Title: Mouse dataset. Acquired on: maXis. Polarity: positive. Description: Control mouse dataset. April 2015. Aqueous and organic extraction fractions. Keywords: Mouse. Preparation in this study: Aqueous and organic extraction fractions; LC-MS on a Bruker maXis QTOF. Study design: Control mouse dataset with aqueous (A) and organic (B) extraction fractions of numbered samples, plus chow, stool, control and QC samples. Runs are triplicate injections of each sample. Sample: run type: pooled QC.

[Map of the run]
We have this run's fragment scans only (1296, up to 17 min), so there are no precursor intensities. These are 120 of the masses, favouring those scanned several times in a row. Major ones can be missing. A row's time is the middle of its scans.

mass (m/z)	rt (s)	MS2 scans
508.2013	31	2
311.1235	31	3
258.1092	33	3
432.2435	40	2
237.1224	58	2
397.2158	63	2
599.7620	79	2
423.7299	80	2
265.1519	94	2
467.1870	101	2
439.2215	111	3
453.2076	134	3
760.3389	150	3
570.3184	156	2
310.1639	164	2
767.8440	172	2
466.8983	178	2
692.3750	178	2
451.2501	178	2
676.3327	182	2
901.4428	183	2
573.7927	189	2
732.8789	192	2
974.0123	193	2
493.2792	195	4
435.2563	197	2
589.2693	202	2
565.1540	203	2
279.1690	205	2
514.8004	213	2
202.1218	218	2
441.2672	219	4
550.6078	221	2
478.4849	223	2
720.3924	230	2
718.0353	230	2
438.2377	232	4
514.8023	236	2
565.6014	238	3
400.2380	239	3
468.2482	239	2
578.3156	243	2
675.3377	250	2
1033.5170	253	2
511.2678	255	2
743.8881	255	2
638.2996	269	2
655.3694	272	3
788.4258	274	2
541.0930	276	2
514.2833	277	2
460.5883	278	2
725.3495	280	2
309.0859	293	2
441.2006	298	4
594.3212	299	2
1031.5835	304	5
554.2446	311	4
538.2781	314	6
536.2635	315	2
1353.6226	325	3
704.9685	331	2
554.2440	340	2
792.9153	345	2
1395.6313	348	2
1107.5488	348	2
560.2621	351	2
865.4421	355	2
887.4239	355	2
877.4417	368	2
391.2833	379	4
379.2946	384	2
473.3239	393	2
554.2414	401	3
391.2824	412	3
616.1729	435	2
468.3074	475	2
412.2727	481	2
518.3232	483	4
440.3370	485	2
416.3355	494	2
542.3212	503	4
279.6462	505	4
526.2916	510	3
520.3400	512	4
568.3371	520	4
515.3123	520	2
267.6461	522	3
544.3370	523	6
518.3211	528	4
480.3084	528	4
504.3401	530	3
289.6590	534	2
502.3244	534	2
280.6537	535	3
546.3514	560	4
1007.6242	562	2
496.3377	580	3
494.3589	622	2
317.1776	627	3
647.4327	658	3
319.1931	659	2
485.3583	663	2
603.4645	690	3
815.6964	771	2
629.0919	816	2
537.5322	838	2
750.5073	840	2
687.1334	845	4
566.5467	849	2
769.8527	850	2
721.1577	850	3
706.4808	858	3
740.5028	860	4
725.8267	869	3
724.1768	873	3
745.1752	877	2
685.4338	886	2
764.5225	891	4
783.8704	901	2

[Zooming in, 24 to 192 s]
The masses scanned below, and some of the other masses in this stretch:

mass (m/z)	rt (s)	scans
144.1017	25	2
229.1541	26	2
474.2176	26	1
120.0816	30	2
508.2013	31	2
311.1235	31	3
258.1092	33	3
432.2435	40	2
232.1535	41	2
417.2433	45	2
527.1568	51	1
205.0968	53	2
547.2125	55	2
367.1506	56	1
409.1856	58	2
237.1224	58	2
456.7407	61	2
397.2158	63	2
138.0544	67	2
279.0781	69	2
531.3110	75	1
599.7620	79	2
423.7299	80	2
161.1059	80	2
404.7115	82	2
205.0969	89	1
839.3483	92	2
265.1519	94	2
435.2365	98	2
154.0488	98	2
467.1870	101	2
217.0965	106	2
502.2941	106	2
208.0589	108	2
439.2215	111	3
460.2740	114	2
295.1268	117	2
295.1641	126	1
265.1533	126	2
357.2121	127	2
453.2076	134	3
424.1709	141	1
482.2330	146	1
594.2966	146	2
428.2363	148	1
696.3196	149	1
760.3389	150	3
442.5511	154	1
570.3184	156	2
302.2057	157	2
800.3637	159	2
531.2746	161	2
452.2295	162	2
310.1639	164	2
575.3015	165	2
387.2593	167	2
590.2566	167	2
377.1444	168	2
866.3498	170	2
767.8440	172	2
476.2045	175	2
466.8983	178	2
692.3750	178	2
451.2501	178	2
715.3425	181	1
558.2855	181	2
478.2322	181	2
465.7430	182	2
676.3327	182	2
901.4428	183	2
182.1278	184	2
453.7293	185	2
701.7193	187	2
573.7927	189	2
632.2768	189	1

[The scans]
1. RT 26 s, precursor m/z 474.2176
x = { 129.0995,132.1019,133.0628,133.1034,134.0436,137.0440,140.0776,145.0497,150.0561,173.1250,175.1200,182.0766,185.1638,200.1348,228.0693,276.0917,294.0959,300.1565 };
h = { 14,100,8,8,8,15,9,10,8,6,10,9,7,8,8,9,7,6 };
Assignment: Fragments with one fitting formula: 132.1019 C6H14NO2+. Formula: undetermined. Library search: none.

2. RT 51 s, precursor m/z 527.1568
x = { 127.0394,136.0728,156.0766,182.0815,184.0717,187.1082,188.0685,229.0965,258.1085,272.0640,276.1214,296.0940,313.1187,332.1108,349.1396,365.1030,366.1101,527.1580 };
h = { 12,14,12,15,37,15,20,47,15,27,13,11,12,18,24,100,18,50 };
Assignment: Mass differences fit C6H10O5 to 365.1030. Fragments with one fitting formula: 127.0394 C6H7O3+. Formula: undetermined. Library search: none.

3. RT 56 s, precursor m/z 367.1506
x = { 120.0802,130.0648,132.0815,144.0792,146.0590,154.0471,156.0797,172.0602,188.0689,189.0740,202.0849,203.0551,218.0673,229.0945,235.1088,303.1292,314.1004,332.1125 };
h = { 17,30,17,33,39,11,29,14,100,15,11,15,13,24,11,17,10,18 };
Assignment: Mass differences fit H2O + NH3 to 332.1125, C5H8O4 to 235.1088. Tentatively 1-beta-D-Glucopyranosyl-L-tryptophan, NC(Cc1cn(C2OC(CO)C(O)C(O)C2O)c2ccccc12)C(=O)O (C17H22N2O7, [M+H]+). Likely class: Nucleoside and nucleotide analogues.
Ranked candidates for C17H22N2O7 [M+H]+: 1-beta-D-Glucopyranosyl-L-tryptophan, NC(Cc1cn(C2OC(CO)C(O)C(O)C2O)c2ccccc12)C(=O)O, p=68% | Tryptophan 2-C-mannoside, NC(Cc1c(C2OC(CO)C(O)C(O)C2O)[nH]c2ccccc12)C(=O)O, p=9% | something else, p=23%

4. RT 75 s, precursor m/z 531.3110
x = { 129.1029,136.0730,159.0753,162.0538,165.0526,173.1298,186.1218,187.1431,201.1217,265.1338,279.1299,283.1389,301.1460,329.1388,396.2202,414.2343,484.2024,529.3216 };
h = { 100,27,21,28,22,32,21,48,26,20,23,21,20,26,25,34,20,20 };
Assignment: Fragments with one fitting formula: 159.0753 C6H11N2O3+. Formula: undetermined. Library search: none.

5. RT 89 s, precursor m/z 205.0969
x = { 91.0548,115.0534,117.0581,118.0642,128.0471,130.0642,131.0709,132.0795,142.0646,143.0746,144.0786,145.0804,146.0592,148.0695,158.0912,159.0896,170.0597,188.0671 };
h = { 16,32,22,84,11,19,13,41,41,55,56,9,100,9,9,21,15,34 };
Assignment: Mass differences fit H2O + NH3 to 170.0597, C2H5NO2 to 130.0642. Tentatively Tryptophan, NC(Cc1c[nH]c2ccccc12)C(=O)O (C11H12N2O2, [M+H]+). Likely class: Indoles and derivatives.
Ranked candidates for C11H12N2O2 [M+H]+: Tryptophan, NC(Cc1c[nH]c2ccccc12)C(=O)O, p=69% | something else, p=31%

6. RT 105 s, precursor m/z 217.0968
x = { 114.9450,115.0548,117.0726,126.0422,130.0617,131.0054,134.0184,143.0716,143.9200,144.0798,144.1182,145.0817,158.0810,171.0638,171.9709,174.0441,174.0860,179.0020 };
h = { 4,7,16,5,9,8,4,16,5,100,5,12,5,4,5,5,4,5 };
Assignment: C12H13N2O2+; most likely C12H12N2O2 as [M+H]+. No structure assigned. Likely class: Indoles and derivatives.

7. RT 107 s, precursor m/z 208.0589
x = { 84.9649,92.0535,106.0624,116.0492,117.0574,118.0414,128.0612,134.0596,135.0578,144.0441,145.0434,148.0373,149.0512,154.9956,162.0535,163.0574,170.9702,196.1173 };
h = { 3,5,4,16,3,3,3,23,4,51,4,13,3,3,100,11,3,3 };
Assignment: C10H10NO4+; most likely C10H9NO4 as [M+H]+. No structure assigned. Likely class: Indoles and derivatives.
Ranked candidates for C10H9NO4 [M+H]+: 2-(7-hydroxy-2-oxo-1,3-dihydroindol-3-yl)acetic acid, O=C(O)CC1C(=O)Nc2c(O)cccc21, p=14% | 2-(6-hydroxy-2-oxo-1,3-dihydroindol-3-yl)acetic acid, O=C(O)CC1C(=O)Nc2cc(O)ccc21, p=5% | 2-(5-hydroxy-2-oxo-1,3-dihydroindol-3-yl)acetic acid, O=C(O)CC1C(=O)Nc2ccc(O)cc21 (in silico), p=3% | something else, p=78%

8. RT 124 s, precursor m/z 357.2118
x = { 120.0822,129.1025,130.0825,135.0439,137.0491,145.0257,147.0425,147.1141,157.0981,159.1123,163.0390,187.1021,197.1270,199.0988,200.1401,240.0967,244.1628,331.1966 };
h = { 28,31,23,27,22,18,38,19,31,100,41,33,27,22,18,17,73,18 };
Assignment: Best ion formula, uncertain: C16H29N4O5+. This spectrum alone may not be enough to confirm it.

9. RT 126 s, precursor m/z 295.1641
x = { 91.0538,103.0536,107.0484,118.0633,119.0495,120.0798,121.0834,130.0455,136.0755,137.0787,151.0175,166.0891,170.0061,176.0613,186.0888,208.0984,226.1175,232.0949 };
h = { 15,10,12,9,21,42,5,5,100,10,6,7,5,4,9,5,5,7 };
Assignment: Likely H-Tyr-Leu-OH, CC(C)CC(NC(=O)C(N)Cc1ccc(O)cc1)C(=O)O or a close isomer (C15H22N2O4, [M+H]+). Likely class: Carboxylic acids and derivatives.
Ranked candidates for C15H22N2O4 [M+H]+: H-Tyr-Leu-OH, CC(C)CC(NC(=O)C(N)Cc1ccc(O)cc1)C(=O)O, p=6% | H-Tyr-Ile-OH, CCC(C)C(NC(=O)C(N)Cc1ccc(O)cc1)C(=O)O, p=6% | something else, p=88%

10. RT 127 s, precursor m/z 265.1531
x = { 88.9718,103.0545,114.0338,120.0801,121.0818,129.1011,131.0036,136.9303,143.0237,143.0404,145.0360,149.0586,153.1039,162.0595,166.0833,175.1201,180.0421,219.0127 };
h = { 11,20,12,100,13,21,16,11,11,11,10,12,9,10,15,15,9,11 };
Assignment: C14H21N2O3+; most likely C14H20N2O3 as [M+H]+. No structure assigned. Likely class: Carboxylic acids and derivatives.

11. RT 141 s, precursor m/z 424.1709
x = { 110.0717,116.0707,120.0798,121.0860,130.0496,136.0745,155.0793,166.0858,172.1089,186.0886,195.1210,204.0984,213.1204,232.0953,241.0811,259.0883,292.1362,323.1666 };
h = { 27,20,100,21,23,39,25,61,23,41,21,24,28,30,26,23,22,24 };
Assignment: Fragments with one fitting formula: 130.0496 C5H8NO3+, 120.0798 C8H10N+, 116.0707 C5H10NO2+. Formula: undetermined. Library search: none.

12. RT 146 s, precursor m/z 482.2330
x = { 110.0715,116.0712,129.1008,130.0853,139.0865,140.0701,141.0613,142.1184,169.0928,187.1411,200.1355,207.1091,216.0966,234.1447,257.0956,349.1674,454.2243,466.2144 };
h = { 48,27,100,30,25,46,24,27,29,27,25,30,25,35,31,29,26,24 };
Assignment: Fragments with one fitting formula: 139.0865 C7H11N2O+, 116.0712 C5H10NO2+. Formula: undetermined. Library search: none.

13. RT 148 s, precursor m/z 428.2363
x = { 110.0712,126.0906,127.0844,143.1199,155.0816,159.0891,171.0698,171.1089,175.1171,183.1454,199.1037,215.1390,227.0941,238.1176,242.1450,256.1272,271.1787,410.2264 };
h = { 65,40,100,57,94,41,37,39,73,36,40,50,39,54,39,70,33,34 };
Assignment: Mass differences fit H2O to 410.2264. Formula: undetermined. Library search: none.

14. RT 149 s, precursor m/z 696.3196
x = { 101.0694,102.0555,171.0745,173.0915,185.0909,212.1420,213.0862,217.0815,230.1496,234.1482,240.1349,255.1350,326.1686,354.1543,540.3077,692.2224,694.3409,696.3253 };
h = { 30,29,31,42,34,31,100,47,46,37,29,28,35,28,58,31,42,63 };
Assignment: Fragments with one fitting formula: 102.0555 C4H8NO2+. Formula: undetermined. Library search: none.

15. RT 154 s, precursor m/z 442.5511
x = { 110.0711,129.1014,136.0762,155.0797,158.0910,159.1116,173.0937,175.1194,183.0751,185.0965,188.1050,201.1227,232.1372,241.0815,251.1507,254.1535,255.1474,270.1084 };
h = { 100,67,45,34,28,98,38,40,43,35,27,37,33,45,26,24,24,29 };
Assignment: Fragments with one fitting formula: 136.0762 C8H10NO+. Formula: undetermined. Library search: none.

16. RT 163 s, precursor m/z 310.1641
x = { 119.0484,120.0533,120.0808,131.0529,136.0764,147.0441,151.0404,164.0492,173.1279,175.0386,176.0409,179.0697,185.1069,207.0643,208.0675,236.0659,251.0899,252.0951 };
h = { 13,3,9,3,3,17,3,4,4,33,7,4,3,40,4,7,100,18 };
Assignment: Level 3: C16H24NO5 | [M]+ | Sinapine or isomer | COc1cc(C=CC(=O)OCC[N+](C)(C)C)cc(OC)c1O

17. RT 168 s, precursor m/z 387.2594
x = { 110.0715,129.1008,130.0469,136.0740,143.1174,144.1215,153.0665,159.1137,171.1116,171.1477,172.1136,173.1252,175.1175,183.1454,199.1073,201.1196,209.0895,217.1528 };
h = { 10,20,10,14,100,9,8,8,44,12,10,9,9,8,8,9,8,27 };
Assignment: C18H35N4O5+; most likely C18H34N4O5 as [M+H]+. No structure assigned. Likely class: Polypeptides.
Ranked candidates for C18H34N4O5 [M+H]+: CC(N)C(=O)NC(C(=O)NC(C(=O)NC(C(=O)O)C(C)C)C(C)C)C(C)C (in silico), p=16% | something else, p=84%

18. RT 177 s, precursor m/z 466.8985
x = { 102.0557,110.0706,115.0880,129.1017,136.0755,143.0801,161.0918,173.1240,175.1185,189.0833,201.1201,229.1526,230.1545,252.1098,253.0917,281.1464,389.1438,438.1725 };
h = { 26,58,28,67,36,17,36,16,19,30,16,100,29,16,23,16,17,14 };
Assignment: Formula: undetermined. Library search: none.

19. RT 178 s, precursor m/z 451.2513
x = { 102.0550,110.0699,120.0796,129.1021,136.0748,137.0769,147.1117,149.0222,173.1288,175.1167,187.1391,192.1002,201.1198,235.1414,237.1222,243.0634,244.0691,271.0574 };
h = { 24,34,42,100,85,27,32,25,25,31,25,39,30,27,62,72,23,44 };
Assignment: Best ion formula, uncertain: C22H35N4O6+. This spectrum alone may not be enough to confirm it.

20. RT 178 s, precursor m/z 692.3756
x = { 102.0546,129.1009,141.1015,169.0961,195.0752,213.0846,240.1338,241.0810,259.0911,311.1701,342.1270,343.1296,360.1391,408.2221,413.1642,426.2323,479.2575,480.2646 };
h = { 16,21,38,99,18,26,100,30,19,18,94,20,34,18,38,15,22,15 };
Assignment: Fragments with one fitting formula: 102.0546 C4H8NO2+. Formula: undetermined. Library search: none.

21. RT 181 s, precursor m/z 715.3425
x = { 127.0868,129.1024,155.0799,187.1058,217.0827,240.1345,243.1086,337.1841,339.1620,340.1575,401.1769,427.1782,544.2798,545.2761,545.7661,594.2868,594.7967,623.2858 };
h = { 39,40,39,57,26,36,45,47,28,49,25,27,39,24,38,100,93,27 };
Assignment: Fragments with one fitting formula: 127.0868 C6H11N2O+. Formula: undetermined. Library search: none.

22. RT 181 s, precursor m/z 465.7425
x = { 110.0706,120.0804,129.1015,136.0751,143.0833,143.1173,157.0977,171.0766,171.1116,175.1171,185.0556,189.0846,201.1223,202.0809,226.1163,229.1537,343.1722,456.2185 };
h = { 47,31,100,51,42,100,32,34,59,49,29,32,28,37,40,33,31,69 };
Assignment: Fragments with one fitting formula: 120.0804 C8H10N+. Formula: undetermined. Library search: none.

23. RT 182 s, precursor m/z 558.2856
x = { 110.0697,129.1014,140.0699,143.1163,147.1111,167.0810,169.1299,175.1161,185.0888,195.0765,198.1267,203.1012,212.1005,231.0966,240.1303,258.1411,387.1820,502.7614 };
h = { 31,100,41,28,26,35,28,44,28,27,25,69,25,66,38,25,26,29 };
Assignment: Fragments with one fitting formula: 147.1111 C6H15N2O2+. Formula: undetermined. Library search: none.

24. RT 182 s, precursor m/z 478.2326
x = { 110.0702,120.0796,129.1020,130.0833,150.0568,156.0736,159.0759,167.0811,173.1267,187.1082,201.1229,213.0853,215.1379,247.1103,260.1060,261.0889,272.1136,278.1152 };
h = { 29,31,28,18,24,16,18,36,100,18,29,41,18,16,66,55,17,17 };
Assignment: Formula candidates: C27H32N3O5+, score 0.27. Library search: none.

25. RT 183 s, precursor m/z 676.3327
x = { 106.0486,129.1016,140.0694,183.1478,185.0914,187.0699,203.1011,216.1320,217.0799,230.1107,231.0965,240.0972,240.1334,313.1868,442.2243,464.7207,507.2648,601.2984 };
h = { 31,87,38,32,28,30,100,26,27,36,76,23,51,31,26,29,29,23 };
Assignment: Mass differences fit C2H5NO2 to 601.2984. Fragments with one fitting formula: 106.0486 C3H8NO3+. Formula: undetermined. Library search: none.

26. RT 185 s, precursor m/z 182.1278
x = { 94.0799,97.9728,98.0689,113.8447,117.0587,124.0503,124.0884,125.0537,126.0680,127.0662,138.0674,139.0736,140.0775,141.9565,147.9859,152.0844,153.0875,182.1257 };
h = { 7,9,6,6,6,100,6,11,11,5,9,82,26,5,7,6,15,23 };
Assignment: Best ion formula, uncertain: C9H16N3O+. This spectrum alone may not be enough to confirm it.

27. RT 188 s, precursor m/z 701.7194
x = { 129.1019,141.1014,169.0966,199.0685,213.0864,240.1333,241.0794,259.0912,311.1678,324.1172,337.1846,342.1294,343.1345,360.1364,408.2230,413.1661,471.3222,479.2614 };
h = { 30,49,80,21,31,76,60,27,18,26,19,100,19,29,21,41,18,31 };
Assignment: Formula: undetermined. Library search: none.

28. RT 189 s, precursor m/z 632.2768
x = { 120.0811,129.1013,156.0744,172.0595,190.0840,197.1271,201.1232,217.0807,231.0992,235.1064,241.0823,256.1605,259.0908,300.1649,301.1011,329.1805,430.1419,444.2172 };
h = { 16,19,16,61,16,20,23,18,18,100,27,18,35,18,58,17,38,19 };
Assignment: Fragments with one fitting formula: 120.0811 C8H10N+. Formula: undetermined. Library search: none.

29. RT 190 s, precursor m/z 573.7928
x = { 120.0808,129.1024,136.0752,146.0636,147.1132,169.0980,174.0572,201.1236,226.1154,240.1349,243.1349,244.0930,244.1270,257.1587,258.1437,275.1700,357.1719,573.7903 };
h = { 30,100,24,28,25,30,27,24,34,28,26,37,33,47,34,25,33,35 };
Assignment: Fragments with one fitting formula: 120.0808 C8H10N+. Formula: undetermined. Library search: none.

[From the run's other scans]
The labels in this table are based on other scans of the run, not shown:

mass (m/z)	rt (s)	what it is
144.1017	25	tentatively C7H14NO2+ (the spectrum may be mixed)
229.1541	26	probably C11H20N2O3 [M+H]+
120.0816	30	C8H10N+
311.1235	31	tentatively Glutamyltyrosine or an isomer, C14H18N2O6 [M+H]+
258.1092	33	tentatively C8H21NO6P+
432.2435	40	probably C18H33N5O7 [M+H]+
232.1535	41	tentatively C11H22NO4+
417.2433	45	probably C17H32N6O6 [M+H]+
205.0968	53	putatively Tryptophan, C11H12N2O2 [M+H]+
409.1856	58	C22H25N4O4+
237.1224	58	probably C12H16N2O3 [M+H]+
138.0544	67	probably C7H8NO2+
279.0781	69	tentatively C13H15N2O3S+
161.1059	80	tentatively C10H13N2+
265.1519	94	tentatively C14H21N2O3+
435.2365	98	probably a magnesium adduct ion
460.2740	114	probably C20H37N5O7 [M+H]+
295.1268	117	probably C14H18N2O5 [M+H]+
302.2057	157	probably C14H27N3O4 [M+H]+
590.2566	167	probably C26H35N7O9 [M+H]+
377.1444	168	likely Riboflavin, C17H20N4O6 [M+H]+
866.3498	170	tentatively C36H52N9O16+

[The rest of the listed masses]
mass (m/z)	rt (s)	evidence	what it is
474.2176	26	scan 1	no label
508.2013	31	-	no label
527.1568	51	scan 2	no label
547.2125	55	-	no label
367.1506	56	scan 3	tentatively 1-beta-D-Glucopyranosyl-L-tryptophan, C17H22N2O7 [M+H]+
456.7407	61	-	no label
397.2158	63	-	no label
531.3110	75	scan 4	no label
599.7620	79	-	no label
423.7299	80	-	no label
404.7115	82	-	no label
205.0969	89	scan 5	tentatively Tryptophan, C11H12N2O2 [M+H]+
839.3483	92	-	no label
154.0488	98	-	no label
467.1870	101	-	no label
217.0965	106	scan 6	probably C12H12N2O2 [M+H]+
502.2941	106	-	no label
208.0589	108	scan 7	probably C10H9NO4 [M+H]+
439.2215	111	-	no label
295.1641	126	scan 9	likely H-Tyr-Leu-OH or an isomer, C15H22N2O4 [M+H]+
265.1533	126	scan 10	probably C14H20N2O3 [M+H]+
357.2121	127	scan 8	tentatively C16H29N4O5+
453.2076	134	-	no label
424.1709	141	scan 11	no label
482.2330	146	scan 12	no label
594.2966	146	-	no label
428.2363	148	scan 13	no label
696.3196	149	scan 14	no label
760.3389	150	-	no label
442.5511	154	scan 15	no label
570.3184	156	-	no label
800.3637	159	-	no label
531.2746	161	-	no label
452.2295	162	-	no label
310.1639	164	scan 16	tentatively Sinapine or an isomer, C16H24NO5 [M]+
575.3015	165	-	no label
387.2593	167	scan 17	probably C18H34N4O5 [M+H]+
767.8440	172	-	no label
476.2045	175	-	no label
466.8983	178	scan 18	no label
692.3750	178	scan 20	no label
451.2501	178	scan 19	tentatively C22H35N4O6+
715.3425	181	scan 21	no label
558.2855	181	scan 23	no label
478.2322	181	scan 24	no label
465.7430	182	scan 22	no label
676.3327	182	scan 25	no label
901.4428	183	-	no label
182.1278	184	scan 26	tentatively C9H16N3O+
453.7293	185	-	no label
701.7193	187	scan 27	no label
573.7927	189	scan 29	no label
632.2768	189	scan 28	no label